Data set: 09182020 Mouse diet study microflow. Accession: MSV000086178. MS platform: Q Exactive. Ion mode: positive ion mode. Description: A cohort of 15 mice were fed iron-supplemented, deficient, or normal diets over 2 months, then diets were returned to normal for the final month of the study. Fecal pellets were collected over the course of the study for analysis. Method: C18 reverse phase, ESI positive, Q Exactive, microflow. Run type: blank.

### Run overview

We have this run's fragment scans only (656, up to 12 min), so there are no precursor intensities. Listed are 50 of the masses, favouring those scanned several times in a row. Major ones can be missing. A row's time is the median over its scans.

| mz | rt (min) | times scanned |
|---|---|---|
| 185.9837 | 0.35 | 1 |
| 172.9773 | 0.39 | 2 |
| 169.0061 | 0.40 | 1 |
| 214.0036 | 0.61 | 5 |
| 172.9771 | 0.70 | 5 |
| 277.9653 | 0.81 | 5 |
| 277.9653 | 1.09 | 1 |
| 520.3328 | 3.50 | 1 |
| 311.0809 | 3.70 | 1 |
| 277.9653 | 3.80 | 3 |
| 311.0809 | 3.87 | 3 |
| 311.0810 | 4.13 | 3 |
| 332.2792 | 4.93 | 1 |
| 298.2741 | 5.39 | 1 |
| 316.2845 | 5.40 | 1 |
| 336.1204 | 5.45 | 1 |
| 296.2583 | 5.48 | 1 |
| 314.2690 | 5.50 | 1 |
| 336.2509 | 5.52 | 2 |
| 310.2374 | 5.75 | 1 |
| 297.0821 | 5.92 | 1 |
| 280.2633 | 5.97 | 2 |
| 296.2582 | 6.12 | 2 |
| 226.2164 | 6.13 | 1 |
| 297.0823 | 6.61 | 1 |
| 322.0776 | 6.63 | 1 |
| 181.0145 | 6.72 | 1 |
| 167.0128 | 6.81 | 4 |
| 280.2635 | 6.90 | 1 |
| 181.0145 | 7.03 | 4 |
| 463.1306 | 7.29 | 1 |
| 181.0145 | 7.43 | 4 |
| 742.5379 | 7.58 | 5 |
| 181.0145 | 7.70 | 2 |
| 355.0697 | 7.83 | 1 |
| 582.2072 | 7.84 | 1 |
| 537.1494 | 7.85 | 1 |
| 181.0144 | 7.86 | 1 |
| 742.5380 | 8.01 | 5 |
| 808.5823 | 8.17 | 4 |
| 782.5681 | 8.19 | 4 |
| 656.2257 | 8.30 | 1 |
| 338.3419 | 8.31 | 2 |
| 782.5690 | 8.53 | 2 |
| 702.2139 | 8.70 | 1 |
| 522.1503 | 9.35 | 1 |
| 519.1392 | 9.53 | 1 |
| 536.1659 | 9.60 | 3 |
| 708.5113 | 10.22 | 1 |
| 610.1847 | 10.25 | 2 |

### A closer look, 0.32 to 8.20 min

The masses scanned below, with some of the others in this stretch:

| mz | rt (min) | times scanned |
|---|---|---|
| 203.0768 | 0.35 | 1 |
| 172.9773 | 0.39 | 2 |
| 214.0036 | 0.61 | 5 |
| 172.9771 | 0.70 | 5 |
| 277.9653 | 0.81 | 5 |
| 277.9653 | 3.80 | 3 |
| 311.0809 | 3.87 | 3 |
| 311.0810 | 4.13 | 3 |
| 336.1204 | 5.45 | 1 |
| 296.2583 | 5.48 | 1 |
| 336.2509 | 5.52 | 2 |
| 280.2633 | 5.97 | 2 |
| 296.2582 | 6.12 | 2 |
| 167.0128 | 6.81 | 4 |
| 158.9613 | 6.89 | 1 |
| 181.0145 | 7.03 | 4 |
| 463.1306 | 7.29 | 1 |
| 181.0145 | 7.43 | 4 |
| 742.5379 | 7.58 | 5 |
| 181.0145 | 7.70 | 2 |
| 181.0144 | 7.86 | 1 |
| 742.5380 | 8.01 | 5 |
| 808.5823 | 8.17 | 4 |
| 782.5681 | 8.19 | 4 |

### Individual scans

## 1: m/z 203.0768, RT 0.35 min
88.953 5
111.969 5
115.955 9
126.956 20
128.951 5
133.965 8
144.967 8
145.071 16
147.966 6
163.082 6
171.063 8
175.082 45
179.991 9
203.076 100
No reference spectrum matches. No formula scored well. Neutral losses: CO to 175.082.

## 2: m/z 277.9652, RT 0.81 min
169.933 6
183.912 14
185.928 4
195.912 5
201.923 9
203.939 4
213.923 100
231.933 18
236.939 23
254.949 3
Reads as inorganic or metal-containing ion.

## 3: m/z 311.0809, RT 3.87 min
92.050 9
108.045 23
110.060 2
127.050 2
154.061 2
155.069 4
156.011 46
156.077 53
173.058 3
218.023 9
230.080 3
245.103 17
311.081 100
Likely Sulfadimethoxine, COc1cc(NS(=O)(=O)c2ccc(N)cc2)nc(OC)n1 (C12H14N4O4S, [M+H]+). Likely class: Benzene and substituted derivatives.
Possible structures for C12H14N4O4S [M+H]+ (probability): Sulfadimethoxine, COc1cc(NS(=O)(=O)c2ccc(N)cc2)nc(OC)n1 79% | sulphamoprine, COc1cc(OC)nc(NS(=O)(=O)c2ccc(N)cc2)n1 9% | Sulfadoxine, COc1ncnc(NS(=O)(=O)c2ccc(N)cc2)c1OC 5% | other 7%
Fragment ions: m/z 92.050 C6H6N+ (piece *c1ccc(N)cc1) | m/z 108.045 C6H6NO+ | m/z 156.011 C6H6NO2S+ (piece *S(=O)(=O)c1ccc(N)cc1) | m/z 156.077 C6H10N3O2+ (piece *Nc1cc(OC)nc(OC)n1) | m/z 218.023 C6H8N3O4S+ (piece *S(=O)(=O)Nc1cc(OC)nc(OC)n1) | m/z 245.103 C12H13N4O2+ | m/z 311.081 C12H15N4O4S+ precursor

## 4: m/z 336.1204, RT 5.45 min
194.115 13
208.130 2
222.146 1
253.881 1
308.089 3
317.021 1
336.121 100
The ion is C18H19NNaO4+. This ion alone may not settle the call.

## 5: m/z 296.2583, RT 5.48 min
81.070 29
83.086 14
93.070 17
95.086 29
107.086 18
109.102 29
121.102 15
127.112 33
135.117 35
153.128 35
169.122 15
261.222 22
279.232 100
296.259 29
The ion is C18H34NO2+.
Fragment ions: m/z 81.070 C6H9+ | m/z 83.086 C6H11+ | m/z 93.070 C7H9+ | m/z 95.086 C7H11+ | m/z 107.086 C8H11+ | m/z 109.102 C8H13+ | m/z 121.102 C9H13+ | m/z 127.112 C8H15O+ | m/z 135.117 C10H15+ | m/z 153.128 C10H17O+ | m/z 169.122 C10H17O2+ | m/z 261.222 C18H29O+ | m/z 296.259 C18H34NO2+ precursor

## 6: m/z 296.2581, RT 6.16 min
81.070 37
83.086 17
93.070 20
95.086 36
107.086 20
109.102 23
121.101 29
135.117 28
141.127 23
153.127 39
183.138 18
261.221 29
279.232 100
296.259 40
The ion is C18H34NO2+.
Fragment ions: m/z 81.070 C6H9+ | m/z 83.086 C6H11+ | m/z 93.070 C7H9+ | m/z 95.086 C7H11+ | m/z 107.086 C8H11+ | m/z 109.102 C8H13+ | m/z 121.101 C9H13+ | m/z 135.117 C10H15+ | m/z 141.127 C9H17O+ | m/z 153.127 C10H17O+ | m/z 183.138 C11H19O2+ | m/z 296.259 C18H34NO2+ precursor

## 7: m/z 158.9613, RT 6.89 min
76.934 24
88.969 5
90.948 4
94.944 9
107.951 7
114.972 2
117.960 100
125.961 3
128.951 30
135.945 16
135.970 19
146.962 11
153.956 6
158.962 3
Reads as salt cluster ion.

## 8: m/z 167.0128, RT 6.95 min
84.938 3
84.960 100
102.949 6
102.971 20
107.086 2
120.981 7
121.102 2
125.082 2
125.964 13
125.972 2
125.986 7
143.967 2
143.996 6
Reads as inorganic or metal-containing ion.

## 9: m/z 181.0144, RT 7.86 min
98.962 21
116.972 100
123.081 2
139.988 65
Reads as inorganic or metal-containing ion.

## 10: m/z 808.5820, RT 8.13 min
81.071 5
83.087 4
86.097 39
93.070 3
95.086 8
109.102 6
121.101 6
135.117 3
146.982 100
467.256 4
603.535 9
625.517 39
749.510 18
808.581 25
C44H84NNaO8P+; most likely C44H84NO8P as [M+Na]+. No structure assigned. Likely class: Glycerophospholipids.
Fragment ions: m/z 81.071 C6H9+ | m/z 83.087 C6H11+ | m/z 86.097 C5H12N+ | m/z 95.086 C7H11+ | m/z 109.102 C8H13+ | m/z 121.101 C9H13+ | m/z 146.982 C2H5NaO4P+ | m/z 603.535 C37H72NaO4+ | m/z 749.510 C41H75NaO8P+ | m/z 808.581 C44H84NNaO8P+ precursor

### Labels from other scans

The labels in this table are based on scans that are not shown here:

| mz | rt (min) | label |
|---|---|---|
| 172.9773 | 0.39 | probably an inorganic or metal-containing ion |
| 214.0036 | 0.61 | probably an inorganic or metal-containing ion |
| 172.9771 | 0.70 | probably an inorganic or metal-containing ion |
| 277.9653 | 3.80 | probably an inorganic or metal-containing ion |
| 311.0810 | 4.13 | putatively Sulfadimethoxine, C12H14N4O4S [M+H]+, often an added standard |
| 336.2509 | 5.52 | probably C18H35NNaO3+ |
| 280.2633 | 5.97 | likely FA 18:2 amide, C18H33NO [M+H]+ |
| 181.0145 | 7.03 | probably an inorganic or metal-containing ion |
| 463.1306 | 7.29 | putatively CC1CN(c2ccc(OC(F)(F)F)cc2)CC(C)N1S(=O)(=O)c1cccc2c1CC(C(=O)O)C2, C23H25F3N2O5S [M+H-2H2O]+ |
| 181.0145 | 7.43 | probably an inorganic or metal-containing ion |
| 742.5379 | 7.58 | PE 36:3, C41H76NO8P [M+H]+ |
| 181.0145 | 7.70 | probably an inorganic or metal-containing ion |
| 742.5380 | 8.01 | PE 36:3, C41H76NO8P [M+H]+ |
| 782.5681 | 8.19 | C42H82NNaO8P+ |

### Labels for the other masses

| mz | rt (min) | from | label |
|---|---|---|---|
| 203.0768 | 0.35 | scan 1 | not assigned |
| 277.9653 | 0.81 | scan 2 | probably an inorganic or metal-containing ion |
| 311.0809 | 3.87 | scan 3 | likely Sulfadimethoxine, C12H14N4O4S [M+H]+, often an added standard |
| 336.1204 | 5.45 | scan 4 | probably C18H19NNaO4+ |
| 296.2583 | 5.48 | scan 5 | C18H34NO2+ |
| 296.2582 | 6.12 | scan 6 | C18H34NO2+ |
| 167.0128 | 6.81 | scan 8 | probably an inorganic or metal-containing ion |
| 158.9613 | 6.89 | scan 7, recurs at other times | probably a salt cluster ion (perhaps background, or a peak's tail) |
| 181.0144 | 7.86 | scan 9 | probably an inorganic or metal-containing ion |
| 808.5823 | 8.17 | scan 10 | probably C44H84NO8P [M+Na]+ |